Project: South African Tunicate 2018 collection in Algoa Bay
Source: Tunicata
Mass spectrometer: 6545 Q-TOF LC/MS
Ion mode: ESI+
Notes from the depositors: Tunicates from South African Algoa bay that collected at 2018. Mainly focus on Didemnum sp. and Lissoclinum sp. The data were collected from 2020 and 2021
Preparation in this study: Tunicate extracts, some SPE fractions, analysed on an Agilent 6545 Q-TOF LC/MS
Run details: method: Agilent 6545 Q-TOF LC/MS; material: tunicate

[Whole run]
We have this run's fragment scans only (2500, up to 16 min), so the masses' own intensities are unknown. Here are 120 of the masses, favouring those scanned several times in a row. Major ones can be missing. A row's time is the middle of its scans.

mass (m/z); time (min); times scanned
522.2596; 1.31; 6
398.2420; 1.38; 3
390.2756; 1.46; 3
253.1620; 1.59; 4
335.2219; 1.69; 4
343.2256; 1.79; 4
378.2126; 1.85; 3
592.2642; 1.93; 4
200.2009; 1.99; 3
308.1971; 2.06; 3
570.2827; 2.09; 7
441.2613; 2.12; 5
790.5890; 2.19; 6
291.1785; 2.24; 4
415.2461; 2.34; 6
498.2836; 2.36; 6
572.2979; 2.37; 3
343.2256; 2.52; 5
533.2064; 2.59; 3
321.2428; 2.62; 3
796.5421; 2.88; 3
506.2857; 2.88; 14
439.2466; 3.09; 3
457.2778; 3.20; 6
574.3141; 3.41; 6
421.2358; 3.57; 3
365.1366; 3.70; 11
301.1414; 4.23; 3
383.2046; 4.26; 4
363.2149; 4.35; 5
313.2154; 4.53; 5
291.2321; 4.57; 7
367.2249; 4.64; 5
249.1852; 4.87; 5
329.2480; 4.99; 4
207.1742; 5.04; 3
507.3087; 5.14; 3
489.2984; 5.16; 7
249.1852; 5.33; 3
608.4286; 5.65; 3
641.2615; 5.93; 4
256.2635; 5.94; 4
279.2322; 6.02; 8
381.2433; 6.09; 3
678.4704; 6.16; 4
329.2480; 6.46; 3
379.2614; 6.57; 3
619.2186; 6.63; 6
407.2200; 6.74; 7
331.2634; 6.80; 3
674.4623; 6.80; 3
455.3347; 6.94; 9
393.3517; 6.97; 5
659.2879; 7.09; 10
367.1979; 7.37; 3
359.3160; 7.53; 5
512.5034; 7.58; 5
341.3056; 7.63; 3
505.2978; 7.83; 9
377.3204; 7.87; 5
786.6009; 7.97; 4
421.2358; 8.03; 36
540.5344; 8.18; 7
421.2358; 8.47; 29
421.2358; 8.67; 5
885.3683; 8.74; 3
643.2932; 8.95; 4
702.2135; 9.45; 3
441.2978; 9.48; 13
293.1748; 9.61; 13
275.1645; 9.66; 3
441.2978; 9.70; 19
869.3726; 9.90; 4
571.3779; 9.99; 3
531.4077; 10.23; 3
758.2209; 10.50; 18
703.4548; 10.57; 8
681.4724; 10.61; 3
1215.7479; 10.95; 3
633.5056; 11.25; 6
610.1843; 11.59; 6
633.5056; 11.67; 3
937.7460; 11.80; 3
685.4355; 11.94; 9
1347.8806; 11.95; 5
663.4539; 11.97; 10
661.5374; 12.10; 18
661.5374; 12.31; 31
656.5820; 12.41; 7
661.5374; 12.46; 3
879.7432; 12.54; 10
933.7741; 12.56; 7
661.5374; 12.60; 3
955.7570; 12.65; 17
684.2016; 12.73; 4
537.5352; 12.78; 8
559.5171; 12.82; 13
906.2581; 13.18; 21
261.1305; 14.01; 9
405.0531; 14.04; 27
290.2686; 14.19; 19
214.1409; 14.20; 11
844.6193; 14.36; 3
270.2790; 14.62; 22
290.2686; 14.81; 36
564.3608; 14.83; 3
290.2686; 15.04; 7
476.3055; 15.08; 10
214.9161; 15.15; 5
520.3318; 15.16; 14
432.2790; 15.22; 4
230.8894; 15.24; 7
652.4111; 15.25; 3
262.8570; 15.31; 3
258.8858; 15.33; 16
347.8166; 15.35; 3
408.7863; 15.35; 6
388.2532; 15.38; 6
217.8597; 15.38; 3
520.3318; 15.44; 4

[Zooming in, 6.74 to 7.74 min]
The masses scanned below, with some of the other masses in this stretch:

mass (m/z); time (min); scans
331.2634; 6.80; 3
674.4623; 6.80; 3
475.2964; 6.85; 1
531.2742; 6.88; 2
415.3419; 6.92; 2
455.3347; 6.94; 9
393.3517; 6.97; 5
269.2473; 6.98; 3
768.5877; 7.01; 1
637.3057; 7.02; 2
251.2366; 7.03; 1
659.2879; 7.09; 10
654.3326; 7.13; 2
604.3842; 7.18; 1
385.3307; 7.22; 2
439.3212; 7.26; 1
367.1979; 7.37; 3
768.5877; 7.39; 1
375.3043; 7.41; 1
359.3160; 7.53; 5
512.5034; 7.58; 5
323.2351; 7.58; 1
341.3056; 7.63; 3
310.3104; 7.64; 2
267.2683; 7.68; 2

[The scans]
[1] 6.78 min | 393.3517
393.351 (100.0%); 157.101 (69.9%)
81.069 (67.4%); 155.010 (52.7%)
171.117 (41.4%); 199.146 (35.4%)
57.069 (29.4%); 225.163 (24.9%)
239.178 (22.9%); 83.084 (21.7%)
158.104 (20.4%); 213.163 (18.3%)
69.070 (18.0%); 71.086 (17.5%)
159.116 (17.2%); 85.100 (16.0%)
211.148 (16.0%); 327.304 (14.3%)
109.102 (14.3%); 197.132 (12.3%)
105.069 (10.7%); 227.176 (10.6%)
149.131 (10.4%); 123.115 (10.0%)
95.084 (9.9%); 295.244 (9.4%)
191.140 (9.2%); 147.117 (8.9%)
Tentative composition C29H45+.
Peak formulas, by exact mass:
- m/z 393.351 precursor
- m/z 327.304 C24H39+
- m/z 239.178 C18H23+
- m/z 225.163 C17H21+
- m/z 213.163 C16H21+
- m/z 211.148 C16H19+
- m/z 197.132 C15H17+
- m/z 171.117 C13H15+
- m/z 157.101 C12H13+
- m/z 147.117 C11H15+
- m/z 109.102 C8H13+
- m/z 105.069 C8H9+
- m/z 85.100 C6H13+
- m/z 81.069 C6H9+
- m/z 71.086 C5H11+
- m/z 69.070 C5H9+
- m/z 57.069 C4H9+

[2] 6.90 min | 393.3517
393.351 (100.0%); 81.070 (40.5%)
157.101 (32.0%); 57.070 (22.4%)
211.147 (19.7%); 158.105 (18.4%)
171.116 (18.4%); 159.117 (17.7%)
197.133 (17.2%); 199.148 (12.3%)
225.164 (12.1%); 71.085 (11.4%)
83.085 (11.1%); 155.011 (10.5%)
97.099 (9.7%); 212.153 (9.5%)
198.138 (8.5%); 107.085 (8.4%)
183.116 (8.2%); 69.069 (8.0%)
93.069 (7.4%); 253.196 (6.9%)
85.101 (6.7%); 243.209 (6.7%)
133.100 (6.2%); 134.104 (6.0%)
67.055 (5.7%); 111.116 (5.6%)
Ion C29H45+, likely [M+H-2H2O]+ of C29H48O2; structure open.
Peak formulas, by exact mass:
- m/z 393.351 precursor
- m/z 253.196 C19H25+
- m/z 225.164 C17H21+
- m/z 211.147 C16H19+
- m/z 199.148 C15H19+
- m/z 197.133 C15H17+
- m/z 183.116 C14H15+
- m/z 171.116 C13H15+
- m/z 159.117 C12H15+
- m/z 157.101 C12H13+
- m/z 107.085 C8H11+
- m/z 93.069 C7H9+
- m/z 85.101 C6H13+
- m/z 83.085 C6H11+
- m/z 81.070 C6H9+
- m/z 71.085 C5H11+
- m/z 69.069 C5H9+
- m/z 57.070 C4H9+

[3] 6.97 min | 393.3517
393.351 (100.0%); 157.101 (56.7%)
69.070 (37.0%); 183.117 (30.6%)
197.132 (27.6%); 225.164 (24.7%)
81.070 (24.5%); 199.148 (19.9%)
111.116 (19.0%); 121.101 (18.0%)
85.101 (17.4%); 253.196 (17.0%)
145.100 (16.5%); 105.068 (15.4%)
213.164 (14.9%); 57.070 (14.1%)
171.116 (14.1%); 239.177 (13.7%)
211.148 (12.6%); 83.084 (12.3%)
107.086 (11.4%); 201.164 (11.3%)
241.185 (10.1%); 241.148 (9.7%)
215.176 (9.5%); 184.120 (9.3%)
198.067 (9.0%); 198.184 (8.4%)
Ion C29H45+, likely [M+H-2H2O]+ of C29H48O2; structure open.
Peak formulas, by exact mass:
- m/z 393.351 precursor
- m/z 253.196 C19H25+
- m/z 225.164 C17H21+
- m/z 213.164 C16H21+
- m/z 211.148 C16H19+
- m/z 201.164 C15H21+
- m/z 199.148 C15H19+
- m/z 197.132 C15H17+
- m/z 183.117 C14H15+
- m/z 171.116 C13H15+
- m/z 157.101 C12H13+
- m/z 145.100 C11H13+
- m/z 121.101 C9H13+
- m/z 111.116 C8H15+
- m/z 107.086 C8H11+
- m/z 85.101 C6H13+
- m/z 81.070 C6H9+
- m/z 69.070 C5H9+
- m/z 57.070 C4H9+

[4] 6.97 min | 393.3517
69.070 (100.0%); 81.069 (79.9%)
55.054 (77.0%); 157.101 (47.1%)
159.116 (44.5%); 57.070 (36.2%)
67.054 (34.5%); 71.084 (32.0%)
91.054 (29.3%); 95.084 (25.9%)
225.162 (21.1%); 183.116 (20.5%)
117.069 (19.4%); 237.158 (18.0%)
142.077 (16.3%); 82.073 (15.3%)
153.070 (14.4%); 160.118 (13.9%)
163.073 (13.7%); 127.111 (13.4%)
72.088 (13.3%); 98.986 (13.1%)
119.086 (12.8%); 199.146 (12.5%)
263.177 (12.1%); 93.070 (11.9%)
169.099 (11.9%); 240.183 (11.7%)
Tentative composition C29H45+.
Peak formulas, by exact mass:
- m/z 183.116 C14H15+
- m/z 159.116 C12H15+
- m/z 157.101 C12H13+
- m/z 153.070 C12H9+
- m/z 142.077 C11H10+•
- m/z 119.086 C9H11+
- m/z 117.069 C9H9+
- m/z 93.070 C7H9+
- m/z 91.054 C7H7+
- m/z 81.069 C6H9+
- m/z 69.070 C5H9+
- m/z 67.054 C5H7+
- m/z 57.070 C4H9+
- m/z 55.054 C4H7+

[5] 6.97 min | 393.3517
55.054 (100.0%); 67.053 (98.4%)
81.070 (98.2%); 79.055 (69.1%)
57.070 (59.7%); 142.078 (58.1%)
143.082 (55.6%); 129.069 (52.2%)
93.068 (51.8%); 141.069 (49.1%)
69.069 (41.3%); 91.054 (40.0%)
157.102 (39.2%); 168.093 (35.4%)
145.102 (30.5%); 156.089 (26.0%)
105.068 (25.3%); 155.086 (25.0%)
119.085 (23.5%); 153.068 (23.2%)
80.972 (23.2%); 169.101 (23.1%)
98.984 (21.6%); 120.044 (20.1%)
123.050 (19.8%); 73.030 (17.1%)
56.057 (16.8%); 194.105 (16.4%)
Tentative composition C29H45+.
Peak formulas, by exact mass:
- m/z 169.101 C13H13+
- m/z 168.093 C13H12+•
- m/z 157.102 C12H13+
- m/z 155.086 C12H11+
- m/z 145.102 C11H13+
- m/z 142.078 C11H10+•
- m/z 141.069 C11H9+
- m/z 129.069 C10H9+
- m/z 119.085 C9H11+
- m/z 91.054 C7H7+
- m/z 81.070 C6H9+
- m/z 79.055 C6H7+
- m/z 69.069 C5H9+
- m/z 57.070 C4H9+
- m/z 55.054 C4H7+

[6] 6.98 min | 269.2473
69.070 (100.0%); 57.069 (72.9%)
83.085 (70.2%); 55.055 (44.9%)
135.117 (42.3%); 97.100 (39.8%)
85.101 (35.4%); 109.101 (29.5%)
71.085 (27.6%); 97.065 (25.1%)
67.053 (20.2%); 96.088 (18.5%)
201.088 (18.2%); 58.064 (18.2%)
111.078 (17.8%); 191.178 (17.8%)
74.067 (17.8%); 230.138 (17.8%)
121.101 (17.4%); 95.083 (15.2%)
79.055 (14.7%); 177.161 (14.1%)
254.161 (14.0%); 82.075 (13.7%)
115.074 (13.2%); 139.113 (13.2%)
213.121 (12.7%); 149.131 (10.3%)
Ion formula C17H33O2+; adduct and structure open. Class: Fatty Acyls.
Chance of each structure for C17H34O3 [M+H-H2O]+:
- 7% methyl 7-hydroxyhexadecanoate, CCCCCCCCCC(O)CCCCCC(=O)OC
- 7% methyl 10-hydroxyhexadecanoate, CCCCCCC(O)CCCCCCCCC(=O)OC
- 6% methyl 8-hydroxyhexadecanoate, CCCCCCCCC(O)CCCCCCC(=O)OC
- 5% methyl 6-hydroxyhexadecanoate, CCCCCCCCCCC(O)CCCCC(=O)OC
- 3% methyl 9-hydroxyhexadecanoate, CCCCCCCC(O)CCCCCCCC(=O)OC
- 72% something else
Peak formulas, by exact mass:
- m/z 139.113 C9H15O+
- m/z 135.117 C10H15+
- m/z 121.101 C9H13+
- m/z 109.101 C8H13+
- m/z 97.100 C7H13+
- m/z 97.065 C6H9O+
- m/z 85.101 C6H13+
- m/z 83.085 C6H11+
- m/z 79.055 C6H7+
- m/z 71.085 C5H11+
- m/z 69.070 C5H9+
- m/z 57.069 C4H9+
- m/z 55.055 C4H7+

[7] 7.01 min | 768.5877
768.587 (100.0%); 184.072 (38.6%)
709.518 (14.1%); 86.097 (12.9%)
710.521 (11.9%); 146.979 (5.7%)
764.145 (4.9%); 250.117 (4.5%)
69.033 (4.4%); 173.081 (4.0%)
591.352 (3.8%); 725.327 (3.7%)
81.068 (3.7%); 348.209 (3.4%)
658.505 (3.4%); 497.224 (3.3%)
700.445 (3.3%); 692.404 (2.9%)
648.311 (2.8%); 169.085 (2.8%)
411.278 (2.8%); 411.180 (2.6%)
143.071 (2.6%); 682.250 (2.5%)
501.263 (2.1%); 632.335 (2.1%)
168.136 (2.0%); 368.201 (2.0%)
A weak lead: PC O-36:4, C44H82NO7P, [M+H]+. This scan alone may not settle the call.
Peak formulas, by exact mass:
- m/z 768.587 precursor
- m/z 710.521 C41H75O7P+•
- m/z 709.518 C41H74O7P+
- m/z 184.072 C5H15NO4P+
- m/z 173.081 C8H13O4+
- m/z 169.085 C9H13O3+
- m/z 143.071 C7H11O3+
- m/z 86.097 C5H12N+
- m/z 69.033 C4H5O+

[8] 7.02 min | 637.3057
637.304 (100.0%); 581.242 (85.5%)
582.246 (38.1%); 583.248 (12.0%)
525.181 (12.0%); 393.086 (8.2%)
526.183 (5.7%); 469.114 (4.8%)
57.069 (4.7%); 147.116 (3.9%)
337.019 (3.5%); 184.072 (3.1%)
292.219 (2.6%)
Tentative composition C23H46N6NaO13+. This scan alone may not settle the call.

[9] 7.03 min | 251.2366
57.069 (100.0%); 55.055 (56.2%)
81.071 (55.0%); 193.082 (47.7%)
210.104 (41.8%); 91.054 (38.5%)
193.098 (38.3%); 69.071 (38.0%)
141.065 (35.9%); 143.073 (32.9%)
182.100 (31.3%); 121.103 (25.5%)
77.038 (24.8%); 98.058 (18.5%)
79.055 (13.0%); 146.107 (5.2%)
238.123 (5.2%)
Tentative composition C17H31O+.

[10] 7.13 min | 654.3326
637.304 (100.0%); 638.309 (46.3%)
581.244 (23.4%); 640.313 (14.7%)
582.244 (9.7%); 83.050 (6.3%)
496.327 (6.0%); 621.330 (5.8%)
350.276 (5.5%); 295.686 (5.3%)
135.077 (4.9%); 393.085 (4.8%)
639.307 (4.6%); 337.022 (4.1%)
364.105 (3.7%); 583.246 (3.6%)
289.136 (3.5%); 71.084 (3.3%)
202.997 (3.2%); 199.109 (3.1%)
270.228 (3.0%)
Tentative composition C33H54NO8P2+. This scan alone may not settle the call.
Chance of each structure for C33H50O8P2 [M+NH4]+:
- 26% CC(C)(C)c1ccc(OP2(=O)OCC3(CO2)COP(=O)(Oc2ccc(C(C)(C)C)cc2C(C)(C)C)OC3)c(C(C)(C)C)c1
- 74% something else
Peak formulas, by exact mass:
- m/z 637.304 C33H51O8P2+
- m/z 581.244 C29H43O8P2+
- m/z 393.085 C15H23O8P2+
- m/z 83.050 C5H7O+

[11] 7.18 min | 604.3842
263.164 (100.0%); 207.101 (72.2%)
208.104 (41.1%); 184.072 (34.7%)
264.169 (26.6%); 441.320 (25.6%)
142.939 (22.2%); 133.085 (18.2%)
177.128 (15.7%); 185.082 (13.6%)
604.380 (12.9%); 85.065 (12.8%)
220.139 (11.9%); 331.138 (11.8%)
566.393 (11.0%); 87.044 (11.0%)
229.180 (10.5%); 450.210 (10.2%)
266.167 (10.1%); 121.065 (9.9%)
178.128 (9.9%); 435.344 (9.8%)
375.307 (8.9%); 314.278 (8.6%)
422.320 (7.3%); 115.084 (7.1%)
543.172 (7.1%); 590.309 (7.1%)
Low-mass fragments fit 121.065 C8H9O+, 87.044 C4H7O2+.

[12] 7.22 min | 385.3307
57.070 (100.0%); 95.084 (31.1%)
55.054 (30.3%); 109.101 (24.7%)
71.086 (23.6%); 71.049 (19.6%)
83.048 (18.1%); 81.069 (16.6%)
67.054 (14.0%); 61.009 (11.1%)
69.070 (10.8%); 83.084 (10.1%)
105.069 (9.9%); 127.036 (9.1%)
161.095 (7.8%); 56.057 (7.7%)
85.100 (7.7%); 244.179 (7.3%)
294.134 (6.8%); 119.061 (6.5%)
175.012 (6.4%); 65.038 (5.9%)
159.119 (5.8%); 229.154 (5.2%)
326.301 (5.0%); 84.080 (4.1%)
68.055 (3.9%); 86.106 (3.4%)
Ion formula C23H45O4+; adduct and structure open.
Peak formulas, by exact mass:
- m/z 109.101 C8H13+
- m/z 105.069 C8H9+
- m/z 85.100 C6H13+
- m/z 83.048 C5H7O+
- m/z 71.086 C5H11+
- m/z 71.049 C4H7O+
- m/z 69.070 C5H9+
- m/z 67.054 C5H7+
- m/z 65.038 C5H5+
- m/z 57.070 C4H9+
- m/z 55.054 C4H7+

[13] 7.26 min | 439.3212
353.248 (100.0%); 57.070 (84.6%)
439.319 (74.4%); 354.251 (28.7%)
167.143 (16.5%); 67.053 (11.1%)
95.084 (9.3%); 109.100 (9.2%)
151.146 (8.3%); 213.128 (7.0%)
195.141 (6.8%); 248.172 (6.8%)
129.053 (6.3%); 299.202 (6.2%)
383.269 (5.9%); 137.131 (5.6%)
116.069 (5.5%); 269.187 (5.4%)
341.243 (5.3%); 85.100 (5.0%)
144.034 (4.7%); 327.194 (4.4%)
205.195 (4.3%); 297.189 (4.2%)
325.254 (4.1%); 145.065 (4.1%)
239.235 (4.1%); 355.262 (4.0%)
Tentative composition C29H43O3+. This scan alone may not settle the call.
Peak formulas, by exact mass:
- m/z 439.319 precursor
- m/z 355.262 C24H35O2+
- m/z 353.248 C24H33O2+
- m/z 327.194 C21H27O3+
- m/z 325.254 C23H33O+
- m/z 299.202 C20H27O2+
- m/z 213.128 C15H17O+
- m/z 205.195 C15H25+
- m/z 167.143 C11H19O+
- m/z 145.065 C10H9O+
- m/z 109.100 C8H13+
- m/z 95.084 C7H11+
- m/z 57.070 C4H9+

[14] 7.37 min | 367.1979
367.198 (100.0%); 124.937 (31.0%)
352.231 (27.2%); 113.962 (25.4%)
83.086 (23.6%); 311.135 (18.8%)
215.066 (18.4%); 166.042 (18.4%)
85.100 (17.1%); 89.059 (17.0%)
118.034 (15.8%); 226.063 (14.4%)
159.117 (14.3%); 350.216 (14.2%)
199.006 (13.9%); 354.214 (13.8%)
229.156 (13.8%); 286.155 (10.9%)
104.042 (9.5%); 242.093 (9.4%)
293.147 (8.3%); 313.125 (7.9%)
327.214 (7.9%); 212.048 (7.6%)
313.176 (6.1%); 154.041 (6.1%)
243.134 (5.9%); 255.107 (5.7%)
Mass differences fit C4H8 to 311.135. Low-mass fragments fit 159.117 C12H15+, 89.059 C4H9O2+, 83.086 C6H11+. Commonly read as 89.059 (polyethylene glycol unit), though other structures fit.

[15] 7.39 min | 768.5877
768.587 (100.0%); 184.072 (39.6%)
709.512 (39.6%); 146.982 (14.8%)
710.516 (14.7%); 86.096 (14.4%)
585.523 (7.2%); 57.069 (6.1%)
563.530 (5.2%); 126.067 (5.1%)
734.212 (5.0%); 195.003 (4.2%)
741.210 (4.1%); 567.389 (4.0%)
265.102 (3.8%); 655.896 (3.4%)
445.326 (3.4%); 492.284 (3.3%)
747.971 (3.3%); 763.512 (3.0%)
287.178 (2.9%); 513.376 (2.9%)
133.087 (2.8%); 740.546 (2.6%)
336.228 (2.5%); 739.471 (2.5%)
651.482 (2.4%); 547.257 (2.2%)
Ion formula C42H84NNaO7P+; adduct and structure open.
Peak formulas, by exact mass:
- m/z 768.587 precursor
- m/z 709.512 C39H75NaO7P+
- m/z 195.003 C3H9NaO6P+
- m/z 146.982 C2H5NaO4P+
- m/z 86.096 C5H12N+
- m/z 57.069 C4H9+

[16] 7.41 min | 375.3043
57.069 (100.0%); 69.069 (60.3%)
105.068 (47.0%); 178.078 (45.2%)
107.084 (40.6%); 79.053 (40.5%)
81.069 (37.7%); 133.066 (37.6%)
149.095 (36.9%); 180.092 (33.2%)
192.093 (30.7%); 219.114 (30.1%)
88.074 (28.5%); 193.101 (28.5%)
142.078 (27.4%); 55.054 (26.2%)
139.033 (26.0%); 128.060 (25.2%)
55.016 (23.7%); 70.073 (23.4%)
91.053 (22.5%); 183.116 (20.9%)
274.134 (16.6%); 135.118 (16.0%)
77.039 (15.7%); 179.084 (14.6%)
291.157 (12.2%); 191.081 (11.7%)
Low-mass fragments fit 79.053 C6H7+, 77.039 C6H5+, 69.069 C5H9+, 57.069 C4H9+, 55.054 C4H7+.

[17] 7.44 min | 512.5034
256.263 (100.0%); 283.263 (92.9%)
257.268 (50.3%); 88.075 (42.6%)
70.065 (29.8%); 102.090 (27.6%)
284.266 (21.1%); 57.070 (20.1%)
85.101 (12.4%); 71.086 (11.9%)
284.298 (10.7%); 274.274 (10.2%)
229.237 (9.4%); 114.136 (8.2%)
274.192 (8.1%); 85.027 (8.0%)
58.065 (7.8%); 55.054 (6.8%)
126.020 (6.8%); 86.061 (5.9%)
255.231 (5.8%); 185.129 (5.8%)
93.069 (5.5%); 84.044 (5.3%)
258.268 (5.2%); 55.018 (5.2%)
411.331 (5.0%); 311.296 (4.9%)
Ion formula C32H66NO3+; adduct and structure open.
Peak formulas, by exact mass:
- m/z 311.296 C20H39O2+
- m/z 283.263 C18H35O2+
- m/z 274.274 C16H36NO2+
- m/z 256.263 C16H34NO+
- m/z 255.231 C16H31O2+
- m/z 93.069 C7H9+
- m/z 88.075 C4H10NO+
- m/z 85.101 C6H13+
- m/z 84.044 C4H6NO+
- m/z 71.086 C5H11+
- m/z 70.065 C4H8N+
- m/z 58.065 C3H8N+
- m/z 57.070 C4H9+
- m/z 55.054 C4H7+
- m/z 55.018 C3H3O+

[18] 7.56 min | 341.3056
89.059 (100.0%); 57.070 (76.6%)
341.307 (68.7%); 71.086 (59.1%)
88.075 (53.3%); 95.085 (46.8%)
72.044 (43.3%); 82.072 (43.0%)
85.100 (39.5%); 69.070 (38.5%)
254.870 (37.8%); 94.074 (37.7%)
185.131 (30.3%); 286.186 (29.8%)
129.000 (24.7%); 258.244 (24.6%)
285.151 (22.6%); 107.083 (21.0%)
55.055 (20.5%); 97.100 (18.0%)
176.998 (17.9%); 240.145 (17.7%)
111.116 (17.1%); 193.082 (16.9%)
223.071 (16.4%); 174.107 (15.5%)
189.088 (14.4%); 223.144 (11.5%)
Ion formula C21H41O3+; adduct and structure open.

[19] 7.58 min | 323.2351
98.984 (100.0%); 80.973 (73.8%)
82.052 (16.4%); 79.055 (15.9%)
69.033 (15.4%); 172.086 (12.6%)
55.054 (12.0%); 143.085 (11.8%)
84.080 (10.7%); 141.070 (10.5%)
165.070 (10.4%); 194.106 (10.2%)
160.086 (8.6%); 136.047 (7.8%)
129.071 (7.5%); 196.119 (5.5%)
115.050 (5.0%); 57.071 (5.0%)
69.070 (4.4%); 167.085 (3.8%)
Low-mass fragments fit 143.085 C11H11+, 141.070 C11H9+, 84.080 C5H10N+, 55.054 C4H7+.

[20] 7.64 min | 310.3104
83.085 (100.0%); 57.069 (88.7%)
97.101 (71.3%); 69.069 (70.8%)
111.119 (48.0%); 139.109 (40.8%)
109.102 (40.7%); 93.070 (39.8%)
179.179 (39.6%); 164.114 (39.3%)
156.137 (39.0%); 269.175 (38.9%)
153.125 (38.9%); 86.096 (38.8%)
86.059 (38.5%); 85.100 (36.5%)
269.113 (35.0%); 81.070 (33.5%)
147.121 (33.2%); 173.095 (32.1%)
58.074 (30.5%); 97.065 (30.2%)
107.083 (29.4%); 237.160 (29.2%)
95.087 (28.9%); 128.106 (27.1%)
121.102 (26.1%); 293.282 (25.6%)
A weak lead: FA 20:1 amide, C20H39NO, [M+H]+.

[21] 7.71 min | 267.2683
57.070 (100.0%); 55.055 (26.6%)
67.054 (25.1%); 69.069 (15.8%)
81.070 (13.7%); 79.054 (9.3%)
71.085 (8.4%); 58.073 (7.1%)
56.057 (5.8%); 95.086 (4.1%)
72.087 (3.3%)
Ion formula C18H35O+; adduct and structure open.
Peak formulas, by exact mass:
- m/z 95.086 C7H11+
- m/z 81.070 C6H9+
- m/z 79.054 C6H7+
- m/z 71.085 C5H11+
- m/z 69.069 C5H9+
- m/z 67.054 C5H7+
- m/z 57.070 C4H9+
- m/z 55.055 C4H7+

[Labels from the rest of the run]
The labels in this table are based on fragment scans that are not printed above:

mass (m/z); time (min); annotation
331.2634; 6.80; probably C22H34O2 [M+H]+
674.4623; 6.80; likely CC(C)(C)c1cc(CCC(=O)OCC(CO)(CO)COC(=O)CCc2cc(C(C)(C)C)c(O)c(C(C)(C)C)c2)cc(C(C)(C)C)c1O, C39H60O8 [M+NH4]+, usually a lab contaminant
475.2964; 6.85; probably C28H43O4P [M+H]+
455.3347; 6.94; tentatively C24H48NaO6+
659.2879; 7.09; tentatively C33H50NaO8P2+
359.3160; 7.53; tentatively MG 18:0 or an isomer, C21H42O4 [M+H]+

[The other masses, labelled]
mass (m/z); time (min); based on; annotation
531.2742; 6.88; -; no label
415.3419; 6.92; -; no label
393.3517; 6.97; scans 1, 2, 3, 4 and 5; probably C29H48O2 [M+H-2H2O]+
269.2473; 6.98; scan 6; C17H33O2+
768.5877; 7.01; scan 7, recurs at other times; tentatively PC O-36:4, C44H82NO7P [M+H]+ (perhaps background, or a peak's tail)
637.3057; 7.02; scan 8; tentatively C23H46N6NaO13+
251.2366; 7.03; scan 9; tentatively C17H31O+
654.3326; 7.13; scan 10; tentatively C33H54NO8P2+
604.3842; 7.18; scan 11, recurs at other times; no label (perhaps background, or a peak's tail)
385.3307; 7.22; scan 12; C23H45O4+
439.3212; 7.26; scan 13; tentatively C29H43O3+
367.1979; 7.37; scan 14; no label
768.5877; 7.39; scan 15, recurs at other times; C42H84NNaO7P+ (perhaps background, or a peak's tail)
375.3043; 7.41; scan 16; no label
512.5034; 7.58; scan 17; C32H66NO3+
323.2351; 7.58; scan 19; no label
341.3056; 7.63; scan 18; probably C21H41O3+
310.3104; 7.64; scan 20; tentatively FA 20:1 amide, C20H39NO [M+H]+
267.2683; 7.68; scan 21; C18H35O+